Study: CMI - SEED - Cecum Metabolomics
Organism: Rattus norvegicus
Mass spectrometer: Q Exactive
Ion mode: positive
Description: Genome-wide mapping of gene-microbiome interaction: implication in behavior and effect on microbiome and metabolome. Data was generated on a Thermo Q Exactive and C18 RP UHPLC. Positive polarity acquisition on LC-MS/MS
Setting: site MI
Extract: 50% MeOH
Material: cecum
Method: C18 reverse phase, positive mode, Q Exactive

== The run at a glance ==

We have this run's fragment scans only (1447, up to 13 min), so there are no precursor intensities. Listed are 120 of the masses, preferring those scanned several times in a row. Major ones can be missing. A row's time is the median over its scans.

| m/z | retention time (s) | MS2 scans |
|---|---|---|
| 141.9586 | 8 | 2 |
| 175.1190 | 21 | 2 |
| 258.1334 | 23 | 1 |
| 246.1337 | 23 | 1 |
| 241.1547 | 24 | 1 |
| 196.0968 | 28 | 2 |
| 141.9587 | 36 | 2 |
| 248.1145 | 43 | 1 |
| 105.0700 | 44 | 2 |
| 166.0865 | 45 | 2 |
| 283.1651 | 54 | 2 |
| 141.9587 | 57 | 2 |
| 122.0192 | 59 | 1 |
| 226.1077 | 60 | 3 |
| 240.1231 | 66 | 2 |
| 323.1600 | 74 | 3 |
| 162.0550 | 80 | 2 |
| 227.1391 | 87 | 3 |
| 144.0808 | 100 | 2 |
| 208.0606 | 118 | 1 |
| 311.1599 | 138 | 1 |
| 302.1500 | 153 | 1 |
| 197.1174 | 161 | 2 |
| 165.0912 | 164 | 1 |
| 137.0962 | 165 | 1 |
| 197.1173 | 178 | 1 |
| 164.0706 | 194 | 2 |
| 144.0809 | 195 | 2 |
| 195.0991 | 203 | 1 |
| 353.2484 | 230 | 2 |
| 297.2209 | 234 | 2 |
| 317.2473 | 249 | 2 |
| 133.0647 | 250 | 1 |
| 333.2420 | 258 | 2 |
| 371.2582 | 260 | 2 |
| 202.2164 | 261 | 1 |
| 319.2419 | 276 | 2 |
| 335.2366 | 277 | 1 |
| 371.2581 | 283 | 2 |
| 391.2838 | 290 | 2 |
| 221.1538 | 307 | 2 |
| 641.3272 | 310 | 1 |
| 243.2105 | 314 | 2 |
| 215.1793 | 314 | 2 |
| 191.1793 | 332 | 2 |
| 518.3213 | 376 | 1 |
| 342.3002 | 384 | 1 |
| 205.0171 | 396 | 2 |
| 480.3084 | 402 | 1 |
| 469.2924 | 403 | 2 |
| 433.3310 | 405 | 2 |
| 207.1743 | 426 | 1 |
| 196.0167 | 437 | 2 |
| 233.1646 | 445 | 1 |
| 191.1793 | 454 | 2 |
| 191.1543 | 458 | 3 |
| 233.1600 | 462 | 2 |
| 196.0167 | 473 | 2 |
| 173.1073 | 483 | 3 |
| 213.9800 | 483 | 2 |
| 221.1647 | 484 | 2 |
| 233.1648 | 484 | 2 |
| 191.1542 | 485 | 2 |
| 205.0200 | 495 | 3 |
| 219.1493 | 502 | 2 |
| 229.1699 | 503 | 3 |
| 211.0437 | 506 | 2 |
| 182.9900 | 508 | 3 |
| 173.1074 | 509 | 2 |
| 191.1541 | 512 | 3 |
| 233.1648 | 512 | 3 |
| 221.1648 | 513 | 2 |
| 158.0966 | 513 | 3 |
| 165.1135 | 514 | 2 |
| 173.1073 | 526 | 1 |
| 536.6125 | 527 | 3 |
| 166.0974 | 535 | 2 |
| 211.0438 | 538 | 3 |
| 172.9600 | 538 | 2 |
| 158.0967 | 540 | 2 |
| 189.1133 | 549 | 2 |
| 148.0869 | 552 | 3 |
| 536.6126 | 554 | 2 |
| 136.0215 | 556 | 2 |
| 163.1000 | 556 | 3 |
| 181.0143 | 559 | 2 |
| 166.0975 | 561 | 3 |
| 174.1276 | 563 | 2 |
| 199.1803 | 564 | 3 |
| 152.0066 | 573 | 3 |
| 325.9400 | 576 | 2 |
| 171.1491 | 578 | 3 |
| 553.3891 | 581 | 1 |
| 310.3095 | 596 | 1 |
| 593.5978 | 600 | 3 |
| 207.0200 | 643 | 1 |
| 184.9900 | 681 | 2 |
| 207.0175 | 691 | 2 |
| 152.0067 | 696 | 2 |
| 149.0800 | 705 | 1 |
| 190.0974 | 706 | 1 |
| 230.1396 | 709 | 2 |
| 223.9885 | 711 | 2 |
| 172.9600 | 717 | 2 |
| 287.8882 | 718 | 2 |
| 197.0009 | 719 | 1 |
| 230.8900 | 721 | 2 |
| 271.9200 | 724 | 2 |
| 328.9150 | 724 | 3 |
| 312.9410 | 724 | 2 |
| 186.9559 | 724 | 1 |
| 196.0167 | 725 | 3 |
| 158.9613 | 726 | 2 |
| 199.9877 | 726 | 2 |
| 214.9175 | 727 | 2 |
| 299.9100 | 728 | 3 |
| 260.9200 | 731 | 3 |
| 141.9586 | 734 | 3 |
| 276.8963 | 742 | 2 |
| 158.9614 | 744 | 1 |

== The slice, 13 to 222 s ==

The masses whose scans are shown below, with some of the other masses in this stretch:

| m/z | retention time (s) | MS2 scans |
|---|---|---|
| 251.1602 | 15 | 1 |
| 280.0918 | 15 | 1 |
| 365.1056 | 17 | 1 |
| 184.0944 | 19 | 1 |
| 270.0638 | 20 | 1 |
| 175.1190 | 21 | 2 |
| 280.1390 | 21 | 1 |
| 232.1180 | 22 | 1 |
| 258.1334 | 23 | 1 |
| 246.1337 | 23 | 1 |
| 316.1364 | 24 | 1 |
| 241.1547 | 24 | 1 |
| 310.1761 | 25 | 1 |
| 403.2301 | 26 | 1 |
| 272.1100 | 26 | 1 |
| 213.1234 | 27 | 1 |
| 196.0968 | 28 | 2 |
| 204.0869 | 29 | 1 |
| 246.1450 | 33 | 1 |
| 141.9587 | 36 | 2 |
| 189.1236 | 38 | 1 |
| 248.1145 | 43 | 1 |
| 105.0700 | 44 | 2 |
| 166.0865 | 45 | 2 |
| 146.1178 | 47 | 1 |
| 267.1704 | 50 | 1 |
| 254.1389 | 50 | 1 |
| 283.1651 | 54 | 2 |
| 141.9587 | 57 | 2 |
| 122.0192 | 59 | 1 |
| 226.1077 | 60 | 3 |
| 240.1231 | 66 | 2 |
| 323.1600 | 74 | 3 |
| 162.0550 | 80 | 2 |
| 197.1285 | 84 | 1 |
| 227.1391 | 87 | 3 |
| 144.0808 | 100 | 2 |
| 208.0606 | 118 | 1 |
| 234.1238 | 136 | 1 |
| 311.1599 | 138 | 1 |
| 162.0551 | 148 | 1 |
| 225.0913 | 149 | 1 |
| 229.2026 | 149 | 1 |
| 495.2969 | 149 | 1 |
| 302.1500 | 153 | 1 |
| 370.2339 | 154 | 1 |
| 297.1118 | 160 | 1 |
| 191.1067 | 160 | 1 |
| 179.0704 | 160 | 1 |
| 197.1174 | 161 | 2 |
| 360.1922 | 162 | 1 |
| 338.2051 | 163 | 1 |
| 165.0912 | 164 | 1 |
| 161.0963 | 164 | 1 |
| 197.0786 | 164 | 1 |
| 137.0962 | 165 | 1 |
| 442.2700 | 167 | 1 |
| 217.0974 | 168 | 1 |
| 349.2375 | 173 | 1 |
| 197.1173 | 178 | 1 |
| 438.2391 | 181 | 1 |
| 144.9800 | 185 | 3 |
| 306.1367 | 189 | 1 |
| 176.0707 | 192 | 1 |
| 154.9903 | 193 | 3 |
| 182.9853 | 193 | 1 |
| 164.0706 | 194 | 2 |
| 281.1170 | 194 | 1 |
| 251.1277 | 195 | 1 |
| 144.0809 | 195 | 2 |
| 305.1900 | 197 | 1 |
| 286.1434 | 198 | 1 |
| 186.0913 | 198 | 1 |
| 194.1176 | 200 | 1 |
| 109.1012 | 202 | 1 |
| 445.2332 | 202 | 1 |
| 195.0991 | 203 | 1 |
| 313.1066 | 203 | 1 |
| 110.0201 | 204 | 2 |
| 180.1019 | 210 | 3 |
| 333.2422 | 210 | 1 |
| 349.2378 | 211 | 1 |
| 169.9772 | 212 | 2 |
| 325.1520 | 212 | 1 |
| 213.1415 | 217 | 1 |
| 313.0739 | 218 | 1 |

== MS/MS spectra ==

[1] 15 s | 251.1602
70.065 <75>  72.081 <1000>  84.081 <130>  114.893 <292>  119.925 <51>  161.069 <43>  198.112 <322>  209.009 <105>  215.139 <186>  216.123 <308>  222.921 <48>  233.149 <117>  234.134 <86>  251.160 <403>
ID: Ion C10H23N2O5+, likely [M+H]+ of C10H22N2O5; structure open.
Peak formulas, by exact mass:
70.065: C4H8N+
72.081: C4H10N+
84.081: C5H10N+
198.112: C10H16NO3+
215.139: C10H19N2O3+
216.123: C10H18NO4+
233.149: C10H21N2O4+
234.134: C10H20NO5+
251.160: C10H23N2O5+ (precursor)
Candidates for C10H22N2O5 [M+H]+, with the chance of each:
NCCCCNCC(=O)C(O)C(O)C(O)CO (in silico) 0.08
NCCCCNCC1(O)OCC(O)C(O)C1O (in silico) 0.05
NCCCCNCC1(O)OC(CO)C(O)C1O (in silico) 0.04
not listed 0.83

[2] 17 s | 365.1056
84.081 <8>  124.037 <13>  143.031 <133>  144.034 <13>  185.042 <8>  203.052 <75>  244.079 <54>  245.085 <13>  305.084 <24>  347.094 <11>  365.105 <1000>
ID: Ion C12H22NaO11+, likely [M+Na]+ of C12H22O11; structure open.
Peak formulas, by exact mass:
143.031: C4H8NaO4+
185.042: C6H10NaO5+
203.052: C6H12NaO6+
305.084: C10H18NaO9+
347.094: C12H20NaO10+
365.105: C12H22NaO11+ (precursor)
Candidates for C12H22O11 [M+Na]+, with the chance of each:
Kojibiose, O=CC(OC1OC(CO)C(O)C(O)C1O)C(O)C(O)C(O)CO 0.19
O=CC(OC(C=O)C(O)C(O)C(O)CO)C(O)C(O)C(O)CO 0.07
not listed 0.74

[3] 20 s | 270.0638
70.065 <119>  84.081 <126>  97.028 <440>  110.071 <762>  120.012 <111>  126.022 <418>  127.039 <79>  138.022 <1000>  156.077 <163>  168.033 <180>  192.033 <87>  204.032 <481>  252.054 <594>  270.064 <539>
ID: The ion is C8H16NO7S+.
Peak formulas, by exact mass:
70.065: C4H8N+
84.081: C5H10N+
97.028: C5H5O2+
120.012: C3H6NO2S+
126.022: C2H8NO3S+
127.039: C6H7O3+
138.022: C3H8NO3S+
168.033: C4H10NO4S+
192.033: C6H10NO4S+
204.032: C7H10NO4S+
252.054: C8H14NO6S+
270.064: C8H16NO7S+ (precursor)
Candidates for C8H17NO8S [M+H-H2O]+, with the chance of each:
O=C(CNCCS(=O)(=O)O)C(O)C(O)C(O)CO 0.48
O=CC(NCCS(=O)(=O)O)C(O)C(O)C(O)CO (in silico) 0.04
not listed 0.48

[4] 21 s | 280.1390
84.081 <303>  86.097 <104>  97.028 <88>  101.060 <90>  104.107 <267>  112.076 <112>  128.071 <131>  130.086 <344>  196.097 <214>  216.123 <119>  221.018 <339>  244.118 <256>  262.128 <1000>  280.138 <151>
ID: Ion C11H22NO7+, likely [M+H]+ of C11H21NO7; structure open.
Peak formulas, by exact mass:
84.081: C5H10N+
86.097: C5H12N+
97.028: C5H5O2+
101.060: C5H9O2+
104.107: C5H14NO+
112.076: C6H10NO+
128.071: C6H10NO2+
130.086: C6H12NO2+
196.097: C10H14NO3+
216.123: C10H18NO4+
244.118: C11H18NO5+
262.128: C11H20NO6+
280.138: C11H22NO7+ (precursor)
Candidates for C11H21NO7 [M+H]+, with the chance of each:
O=C(O)CCCCNCC(=O)C(O)C(O)C(O)CO 0.08
CC(C)C(NC(C=O)C(O)C(O)C(O)CO)C(=O)O 0.05
CC(C)C(NCC(=O)C(O)C(O)C(O)CO)C(=O)O 0.03
not listed 0.84

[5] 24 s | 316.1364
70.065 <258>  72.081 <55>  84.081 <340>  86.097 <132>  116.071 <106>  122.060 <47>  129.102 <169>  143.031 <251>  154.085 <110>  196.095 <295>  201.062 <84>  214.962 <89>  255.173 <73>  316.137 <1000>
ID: Ion C12H23NNaO7+, likely [M+Na]+ of C12H23NO7; structure open.
Peak formulas, by exact mass:
70.065: C4H8N+
72.081: C4H10N+
84.081: C5H10N+
86.097: C5H12N+
116.071: C5H10NO2+
122.060: C7H8NO+
143.031: C4H8NaO4+
154.085: C6H13NNaO2+
196.095: C8H15NNaO3+
316.137: C12H23NNaO7+ (precursor)
Candidates for C12H23NO7 [M+Na]+, with the chance of each:
CC(C)CC(NC(C=O)C(O)C(O)C(O)CO)C(=O)O 0.29
CCC(C)C(NC(C=O)C(O)C(O)C(O)CO)C(=O)O (in silico) 0.06
CC(C)CC(NC1OC(CO)C(O)C(O)C1O)C(=O)O 0.03
not listed 0.62

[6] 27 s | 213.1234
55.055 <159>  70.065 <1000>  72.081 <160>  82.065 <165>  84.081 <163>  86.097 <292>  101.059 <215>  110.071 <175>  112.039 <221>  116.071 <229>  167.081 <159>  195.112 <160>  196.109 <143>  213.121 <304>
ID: The ion is C10H17N2O3+.
Peak formulas, by exact mass:
55.055: C4H7+
70.065: C4H8N+
72.081: C4H10N+
82.065: C5H8N+
84.081: C5H10N+
86.097: C5H12N+
101.059: C5H9O2+
112.039: C5H6NO2+
116.071: C5H10NO2+
167.081: C8H11N2O2+
195.112: C10H15N2O2+
213.121: C10H17N2O3+ (precursor)

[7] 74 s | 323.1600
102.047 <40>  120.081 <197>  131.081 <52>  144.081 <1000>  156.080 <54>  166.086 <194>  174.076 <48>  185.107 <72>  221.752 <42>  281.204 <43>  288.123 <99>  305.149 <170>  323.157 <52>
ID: Ion C16H23N2O5+, likely [M+H]+ of C16H22N2O5; structure open.
Peak formulas, by exact mass:
120.081: C8H10N+
131.081: C5H11N2O2+
144.081: C10H10N+
156.080: C11H10N+
166.086: C9H12NO2+
174.076: C7H12NO4+
185.107: C12H13N2+
288.123: C16H18NO4+
305.149: C16H21N2O4+
323.157: C16H23N2O5+ (precursor)

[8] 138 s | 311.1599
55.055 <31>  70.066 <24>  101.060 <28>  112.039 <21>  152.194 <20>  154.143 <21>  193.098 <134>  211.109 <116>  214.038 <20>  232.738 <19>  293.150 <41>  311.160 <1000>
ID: Best ion formula, uncertain: C15H23N2O5+.
Peak formulas, by exact mass:
55.055: C4H7+
70.066: C4H8N+
101.060: C5H9O2+
112.039: C5H6NO2+
193.098: C10H13N2O2+
211.109: C10H15N2O3+
293.150: C15H21N2O4+
311.160: C15H23N2O5+ (precursor)
Candidates for C15H22N2O5 [M+H]+, with the chance of each:
5-[[3-(4-carboxybutoxy)-2-pyridinyl]amino]pentanoic acid, O=C(O)CCCCNc1ncccc1OCCCCC(=O)O 0.31
O=C(O)CCCCN(CCCCC(=O)O)c1ncccc1O (in silico) 0.03
not listed 0.66

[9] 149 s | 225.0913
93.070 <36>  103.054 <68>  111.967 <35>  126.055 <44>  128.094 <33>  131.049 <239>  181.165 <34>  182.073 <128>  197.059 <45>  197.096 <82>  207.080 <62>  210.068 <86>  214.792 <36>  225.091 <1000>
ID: The ion is C15H13O2+.
Peak formulas, by exact mass:
93.070: C7H9+
103.054: C8H7+
131.049: C9H7O+
182.073: C13H10O+•
197.059: C13H9O2+
197.096: C14H13O+
207.080: C15H11O+
210.068: C14H10O2+•
225.091: C15H13O2+ (precursor)

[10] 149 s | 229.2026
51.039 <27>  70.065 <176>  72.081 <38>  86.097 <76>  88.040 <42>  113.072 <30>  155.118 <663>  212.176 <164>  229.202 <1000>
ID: Ion C11H25N4O+, likely [M+H]+ of C11H24N4O; structure open.
Peak formulas, by exact mass:
70.065: C4H8N+
72.081: C4H10N+
86.097: C5H12N+
113.072: C5H9N2O+
155.118: C8H15N2O+
212.176: C11H22N3O+
229.202: C11H25N4O+ (precursor)
Candidates for C11H24N4O [M+H]+, with the chance of each:
NCCCNCCCCN1CCCNC1=O (in silico) 0.15
N-(3-aminopropyl)-N'-(3-isocyanatopropyl)butane-1,4-diamine, NCCCNCCCCNCCCN=C=O 0.03
not listed 0.82

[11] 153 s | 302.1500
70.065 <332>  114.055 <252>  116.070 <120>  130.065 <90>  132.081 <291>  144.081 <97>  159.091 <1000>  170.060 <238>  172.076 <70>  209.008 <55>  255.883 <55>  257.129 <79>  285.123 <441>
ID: Formula C16H19N3O3, ion [M+H]+. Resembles trp-pro (NC(Cc1c[nH]c2ccccc12)C(=O)N1CCCC1C(=O)O) but not peak for peak; possibly an isomer.
Peak formulas, by exact mass:
132.081: C9H10N+
144.081: C10H10N+
159.091: C10H11N2+
170.060: C11H8NO+
257.129: C15H17N2O2+
285.123: C16H17N2O3+

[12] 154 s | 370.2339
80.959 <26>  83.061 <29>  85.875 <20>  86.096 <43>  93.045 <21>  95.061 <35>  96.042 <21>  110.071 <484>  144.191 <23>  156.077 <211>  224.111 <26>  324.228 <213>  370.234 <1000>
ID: Best ion formula, uncertain: C18H32N3O5+.
Peak formulas, by exact mass:
83.061: C4H7N2+
86.096: C5H12N+
93.045: C5H5N2+
95.061: C5H7N2+
110.071: C5H8N3+
156.077: C6H10N3O2+
324.228: C17H30N3O3+
370.234: C18H32N3O5+ (precursor)

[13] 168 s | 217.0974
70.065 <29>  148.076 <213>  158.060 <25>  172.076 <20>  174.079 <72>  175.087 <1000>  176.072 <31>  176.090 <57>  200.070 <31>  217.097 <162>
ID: Best ion formula, uncertain: C12H13N2O2+. This ion alone may not settle the call.
Peak formulas, by exact mass:
148.076: C9H10NO+
175.087: C10H11N2O+
217.097: C12H13N2O2+ (precursor)

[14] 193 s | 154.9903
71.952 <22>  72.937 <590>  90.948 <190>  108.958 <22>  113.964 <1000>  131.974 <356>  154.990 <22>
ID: Likely inorganic or metal-containing ion.

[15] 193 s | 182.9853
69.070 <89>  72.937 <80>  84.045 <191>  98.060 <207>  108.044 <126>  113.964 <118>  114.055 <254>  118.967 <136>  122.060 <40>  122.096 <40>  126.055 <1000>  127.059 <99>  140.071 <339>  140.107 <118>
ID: Likely inorganic or metal-containing ion. A better scan would help confirm this.

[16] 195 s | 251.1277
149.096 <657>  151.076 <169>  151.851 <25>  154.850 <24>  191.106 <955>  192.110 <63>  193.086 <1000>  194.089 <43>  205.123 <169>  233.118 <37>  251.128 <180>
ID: Ion C14H19O4+, likely [M+H]+ of C14H18O4; structure open.
Peak formulas, by exact mass:
149.096: C10H13O+
151.076: C9H11O2+
191.106: C12H15O2+
193.086: C11H13O3+
205.123: C13H17O2+
251.128: C14H19O4+ (precursor)

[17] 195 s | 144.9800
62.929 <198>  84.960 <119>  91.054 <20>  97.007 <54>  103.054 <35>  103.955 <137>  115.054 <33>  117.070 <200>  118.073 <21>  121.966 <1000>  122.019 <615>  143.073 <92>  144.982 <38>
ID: Likely inorganic or metal-containing ion.

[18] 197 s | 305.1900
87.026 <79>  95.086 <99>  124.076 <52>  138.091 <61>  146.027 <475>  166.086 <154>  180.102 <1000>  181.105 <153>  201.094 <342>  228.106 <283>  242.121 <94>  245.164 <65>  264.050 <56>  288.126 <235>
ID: Small ions: 95.086 C7H11+.

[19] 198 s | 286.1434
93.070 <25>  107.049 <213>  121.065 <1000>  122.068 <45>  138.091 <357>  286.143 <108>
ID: [M+H]+ of C17H19NO3, probably 3-(4-hydroxyphenyl)-N-[2-(4-hydroxyphenyl)ethyl]propanamide, O=C(CCc1ccc(O)cc1)NCCc1ccc(O)cc1.
Peak formulas, by exact mass:
107.049: C7H7O+ hydroxybenzyl
121.065: C8H9O+ (piece *CCc1ccc(O)cc1)
138.091: C8H12NO+ (piece *NCCc1ccc(O)cc1)
286.143: C17H20NO3+ (precursor)
Candidates for C17H19NO3 [M+H]+, with the chance of each:
3-(4-hydroxyphenyl)-N-[2-(4-hydroxyphenyl)ethyl]propanamide, O=C(CCc1ccc(O)cc1)NCCc1ccc(O)cc1 0.72
not listed 0.28

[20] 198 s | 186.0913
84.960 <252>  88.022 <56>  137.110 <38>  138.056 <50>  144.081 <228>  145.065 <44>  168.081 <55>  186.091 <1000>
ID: Ion C12H12NO+, likely [M+H]+ of C12H11NO; structure open.

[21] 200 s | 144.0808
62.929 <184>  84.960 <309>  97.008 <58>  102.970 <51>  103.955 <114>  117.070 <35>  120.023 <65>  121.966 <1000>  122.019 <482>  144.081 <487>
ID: The ion is C10H10N+. May be an in-source fragment. Much of the strong signal is not assigned to this ion.

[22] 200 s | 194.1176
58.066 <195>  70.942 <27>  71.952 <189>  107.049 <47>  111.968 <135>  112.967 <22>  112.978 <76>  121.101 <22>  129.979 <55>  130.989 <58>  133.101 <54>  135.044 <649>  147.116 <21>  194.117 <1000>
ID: Ion C11H16NO2+, likely [M]+ of C11H16NO2; structure open.
Peak formulas, by exact mass:
58.066: C3H8N+
107.049: C7H7O+
133.101: C10H13+
135.044: C8H7O2+
194.117: C11H16NO2+ (precursor)
Candidates for C11H16NO2 [M]+, with the chance of each:
(4-carboxyphenyl)methyl-trimethylazanium, C[N+](C)(C)Cc1ccc(C(=O)O)cc1 0.48
(3-carboxyphenyl)methyl-trimethylazanium, C[N+](C)(C)Cc1cccc(C(=O)O)c1 0.03
not listed 0.49

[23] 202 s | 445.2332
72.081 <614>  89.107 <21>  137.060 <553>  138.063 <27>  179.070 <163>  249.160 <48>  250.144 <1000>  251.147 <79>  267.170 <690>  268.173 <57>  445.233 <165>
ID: Tentatively JBIR-94, COc1cc(CCC(=O)NCCCCNC(=O)CCc2ccc(O)c(OC)c2)ccc1O (C24H32N2O6, [M+H]+). Class: Phenols.
Peak formulas, by exact mass:
72.081: C4H10N+
137.060: C8H9O2+
179.070: C10H11O3+
249.160: C14H21N2O2+
250.144: C14H20NO3+
267.170: C14H23N2O3+
445.233: C24H33N2O6+ (precursor)
Candidates for C24H32N2O6 [M+H]+, with the chance of each:
JBIR-94, COc1cc(CCC(=O)NCCCCNC(=O)CCc2ccc(O)c(OC)c2)ccc1O 0.70
not listed 0.30

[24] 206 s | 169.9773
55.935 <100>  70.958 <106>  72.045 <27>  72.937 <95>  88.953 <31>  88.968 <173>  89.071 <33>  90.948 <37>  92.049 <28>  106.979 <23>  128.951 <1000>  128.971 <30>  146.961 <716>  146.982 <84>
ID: Likely inorganic or metal-containing ion.

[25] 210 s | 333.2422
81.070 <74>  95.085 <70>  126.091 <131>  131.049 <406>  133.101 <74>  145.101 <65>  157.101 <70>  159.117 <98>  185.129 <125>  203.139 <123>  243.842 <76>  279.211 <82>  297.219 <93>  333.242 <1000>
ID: Best ion formula, uncertain: C21H33O3+.
Peak formulas, by exact mass:
81.070: C6H9+
95.085: C7H11+
131.049: C9H7O+
133.101: C10H13+
145.101: C11H13+
157.101: C12H13+
159.117: C12H15+
279.211: C21H27+
333.242: C21H33O3+ (precursor)
Candidates for C21H32O3 [M+H]+, with the chance of each:
21-Hydroxypregnenolone, CC12CCC(O)CC1=CCC1C2CCC2(C)C(C(=O)CO)CCC12 0.25
17alpha-hydroxypregnenolone, CC(=O)C1(O)CCC2C3CC=C4CC(O)CCC4(C)C3CCC21C 0.12
CC1(O)OCC23CCC4C(CC=C5CC(O)CCC54C)C2CCC13 0.03
not listed 0.60

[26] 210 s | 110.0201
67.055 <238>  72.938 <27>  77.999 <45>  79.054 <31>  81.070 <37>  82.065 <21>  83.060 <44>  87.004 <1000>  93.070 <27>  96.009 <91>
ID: Likely inorganic or metal-containing ion. A better scan would help confirm this.

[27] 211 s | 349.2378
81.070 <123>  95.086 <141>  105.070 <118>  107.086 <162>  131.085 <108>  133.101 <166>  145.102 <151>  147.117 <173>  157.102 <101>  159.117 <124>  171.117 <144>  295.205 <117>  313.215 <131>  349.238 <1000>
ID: Likely Alfadolone, CC12CC(=O)C3C(CCC4CC(O)CCC43C)C1CCC2C(=O)CO or a close isomer (C21H32O4, [M+H]+). Class: Steroids and steroid derivatives.
Peak formulas, by exact mass:
81.070: C6H9+
95.086: C7H11+
105.070: C8H9+
107.086: C8H11+
131.085: C10H11+
133.101: C10H13+
145.102: C11H13+
147.117: C11H15+
157.102: C12H13+
159.117: C12H15+
171.117: C13H15+
295.205: C21H27O+
313.215: C21H29O2+
349.238: C21H33O4+ (precursor)
Candidates for C21H32O4 [M+H]+, with the chance of each:
Alfadolone, CC12CC(=O)C3C(CCC4CC(O)CCC43C)C1CCC2C(=O)CO 0.33
CC1(O)CCC2C(CCC3C2C(=O)CC2(C)C(C(=O)CO)CCC32)C1 0.07
CC12CC(=O)C3C(CCC4CC(O)CCC43C)C1CCC2CC(=O)O 0.07
CC(=O)C1CCC2C3CCC4CC(O)C(O)CC4(C)C3C(=O)CC12C 0.05
not listed 0.48

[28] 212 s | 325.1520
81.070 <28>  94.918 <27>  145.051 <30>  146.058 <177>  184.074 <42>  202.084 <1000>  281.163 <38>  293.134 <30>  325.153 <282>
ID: Ion C17H22N2NaO3+, likely [M+Na]+ of C17H22N2O3; structure open.
Peak formulas, by exact mass:
146.058: C7H9NNaO+
202.084: C10H13NNaO2+
325.153: C17H22N2NaO3+ (precursor)

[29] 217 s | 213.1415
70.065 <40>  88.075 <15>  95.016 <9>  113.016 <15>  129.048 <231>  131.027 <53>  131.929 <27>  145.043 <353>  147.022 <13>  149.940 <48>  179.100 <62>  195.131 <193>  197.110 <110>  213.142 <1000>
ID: Mass differences fit H2O to 195.131. Small ions: 70.065 C4H8N+.

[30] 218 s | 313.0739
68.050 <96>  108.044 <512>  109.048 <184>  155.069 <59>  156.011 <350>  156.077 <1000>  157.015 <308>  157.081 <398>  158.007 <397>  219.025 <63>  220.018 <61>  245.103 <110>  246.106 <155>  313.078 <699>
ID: Small ions: 156.077 C6H10N3O2+, 108.044 C6H6NO+, 68.050 C4H6N+.

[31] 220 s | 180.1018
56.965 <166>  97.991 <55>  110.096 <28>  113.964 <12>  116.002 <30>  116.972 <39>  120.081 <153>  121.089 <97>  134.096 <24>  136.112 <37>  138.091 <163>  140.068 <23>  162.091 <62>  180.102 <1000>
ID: The ion is C10H14NO2+.
Peak formulas, by exact mass:
110.096: C7H12N+
120.081: C8H10N+
121.089: C8H11N+•
134.096: C9H12N+
136.112: C9H14N+
138.091: C8H12NO+
162.091: C10H12NO+
180.102: C10H14NO2+ (precursor)

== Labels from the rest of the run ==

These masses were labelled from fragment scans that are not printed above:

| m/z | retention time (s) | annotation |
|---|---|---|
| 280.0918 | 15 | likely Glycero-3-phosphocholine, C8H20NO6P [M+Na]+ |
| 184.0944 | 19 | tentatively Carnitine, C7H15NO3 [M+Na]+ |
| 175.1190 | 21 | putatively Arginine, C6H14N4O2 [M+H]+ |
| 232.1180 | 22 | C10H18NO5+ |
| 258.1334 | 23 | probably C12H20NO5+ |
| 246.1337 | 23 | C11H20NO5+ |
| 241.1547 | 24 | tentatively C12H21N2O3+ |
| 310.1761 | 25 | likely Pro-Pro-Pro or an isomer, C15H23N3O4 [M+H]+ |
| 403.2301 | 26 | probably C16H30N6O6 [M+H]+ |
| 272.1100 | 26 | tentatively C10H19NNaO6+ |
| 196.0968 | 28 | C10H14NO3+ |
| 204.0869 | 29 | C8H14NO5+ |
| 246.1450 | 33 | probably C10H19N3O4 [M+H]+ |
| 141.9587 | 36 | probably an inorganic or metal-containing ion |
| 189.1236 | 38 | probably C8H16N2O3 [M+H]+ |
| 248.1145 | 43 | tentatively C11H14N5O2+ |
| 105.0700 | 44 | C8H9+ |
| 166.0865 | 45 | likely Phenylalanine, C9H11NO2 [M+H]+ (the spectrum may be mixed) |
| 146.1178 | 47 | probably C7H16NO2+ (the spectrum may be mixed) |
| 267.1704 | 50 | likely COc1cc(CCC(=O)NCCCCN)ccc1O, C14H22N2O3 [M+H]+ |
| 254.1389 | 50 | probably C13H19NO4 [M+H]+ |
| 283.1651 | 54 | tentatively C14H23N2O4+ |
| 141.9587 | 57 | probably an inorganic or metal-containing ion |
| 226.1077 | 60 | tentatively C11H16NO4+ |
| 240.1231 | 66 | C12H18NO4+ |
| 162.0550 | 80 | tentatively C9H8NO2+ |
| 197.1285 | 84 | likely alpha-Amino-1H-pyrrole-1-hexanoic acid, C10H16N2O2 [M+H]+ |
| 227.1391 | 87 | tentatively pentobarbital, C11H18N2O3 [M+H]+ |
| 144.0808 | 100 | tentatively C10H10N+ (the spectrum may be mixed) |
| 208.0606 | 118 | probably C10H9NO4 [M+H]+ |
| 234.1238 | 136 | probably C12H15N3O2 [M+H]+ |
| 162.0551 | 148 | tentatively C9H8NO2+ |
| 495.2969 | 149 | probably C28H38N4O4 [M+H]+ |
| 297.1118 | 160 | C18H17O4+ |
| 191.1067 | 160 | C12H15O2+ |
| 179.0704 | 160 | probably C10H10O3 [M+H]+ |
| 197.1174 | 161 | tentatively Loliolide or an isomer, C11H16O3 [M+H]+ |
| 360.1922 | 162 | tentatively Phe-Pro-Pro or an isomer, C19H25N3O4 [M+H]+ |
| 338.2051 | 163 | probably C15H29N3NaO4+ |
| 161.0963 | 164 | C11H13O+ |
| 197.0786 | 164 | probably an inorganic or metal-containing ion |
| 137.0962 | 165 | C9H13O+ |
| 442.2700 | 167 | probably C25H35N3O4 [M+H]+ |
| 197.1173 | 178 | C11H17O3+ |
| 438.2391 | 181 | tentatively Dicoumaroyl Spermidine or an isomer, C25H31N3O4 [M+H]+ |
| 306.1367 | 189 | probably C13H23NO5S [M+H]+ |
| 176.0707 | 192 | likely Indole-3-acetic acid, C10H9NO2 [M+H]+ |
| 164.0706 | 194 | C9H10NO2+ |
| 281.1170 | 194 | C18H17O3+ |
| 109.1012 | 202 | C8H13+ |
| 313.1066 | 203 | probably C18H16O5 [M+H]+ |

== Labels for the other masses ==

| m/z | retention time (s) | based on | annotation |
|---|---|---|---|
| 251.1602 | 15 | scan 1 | probably C10H22N2O5 [M+H]+ |
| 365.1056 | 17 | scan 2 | probably C12H22O11 [M+Na]+ |
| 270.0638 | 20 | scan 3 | C8H16NO7S+ |
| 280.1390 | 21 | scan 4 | probably C11H21NO7 [M+H]+ |
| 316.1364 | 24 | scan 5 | probably C12H23NO7 [M+Na]+ |
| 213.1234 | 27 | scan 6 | C10H17N2O3+ |
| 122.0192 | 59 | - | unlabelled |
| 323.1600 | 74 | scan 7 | probably C16H22N2O5 [M+H]+ |
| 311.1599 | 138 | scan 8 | tentatively C15H23N2O5+ |
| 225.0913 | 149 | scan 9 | C15H13O2+ |
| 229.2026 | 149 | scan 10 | probably C11H24N4O [M+H]+ |
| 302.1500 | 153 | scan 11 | tentatively trp-pro or an isomer, C16H19N3O3 [M+H]+ |
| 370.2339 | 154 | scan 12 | tentatively C18H32N3O5+ |
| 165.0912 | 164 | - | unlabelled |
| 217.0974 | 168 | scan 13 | tentatively C12H13N2O2+ |
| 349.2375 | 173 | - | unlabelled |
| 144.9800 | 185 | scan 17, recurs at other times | probably an inorganic or metal-containing ion (perhaps background, or a peak's tail) |
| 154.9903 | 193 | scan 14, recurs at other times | probably an inorganic or metal-containing ion (perhaps background, or a peak's tail) |
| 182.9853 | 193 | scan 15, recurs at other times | probably an inorganic or metal-containing ion (perhaps background, or a peak's tail) |
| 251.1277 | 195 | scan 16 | probably C14H18O4 [M+H]+ |
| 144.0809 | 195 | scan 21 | probably C10H10N+ (the spectrum may be mixed) |
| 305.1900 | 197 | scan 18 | unlabelled |
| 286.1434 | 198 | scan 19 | likely 3-(4-hydroxyphenyl)-N-[2-(4-hydroxyphenyl)ethyl]propanamide, C17H19NO3 [M+H]+ |
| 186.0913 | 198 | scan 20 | probably C12H11NO [M+H]+ |
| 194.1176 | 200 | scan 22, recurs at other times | probably C11H16NO2 [M]+ (perhaps background, or a peak's tail) |
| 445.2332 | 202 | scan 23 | tentatively JBIR-94, C24H32N2O6 [M+H]+ |
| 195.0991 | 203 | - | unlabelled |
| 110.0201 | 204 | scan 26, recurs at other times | probably an inorganic or metal-containing ion (perhaps background, or a peak's tail) |
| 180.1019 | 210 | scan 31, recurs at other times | C10H14NO2+ (perhaps background, or a peak's tail) |
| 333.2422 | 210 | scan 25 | tentatively C21H33O3+ |
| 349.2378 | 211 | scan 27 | likely Alfadolone or an isomer, C21H32O4 [M+H]+ |
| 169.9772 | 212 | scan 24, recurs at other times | probably an inorganic or metal-containing ion (perhaps background, or a peak's tail) |
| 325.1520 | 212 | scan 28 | probably C17H22N2O3 [M+Na]+ |
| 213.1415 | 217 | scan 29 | unlabelled |
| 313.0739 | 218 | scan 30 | unlabelled |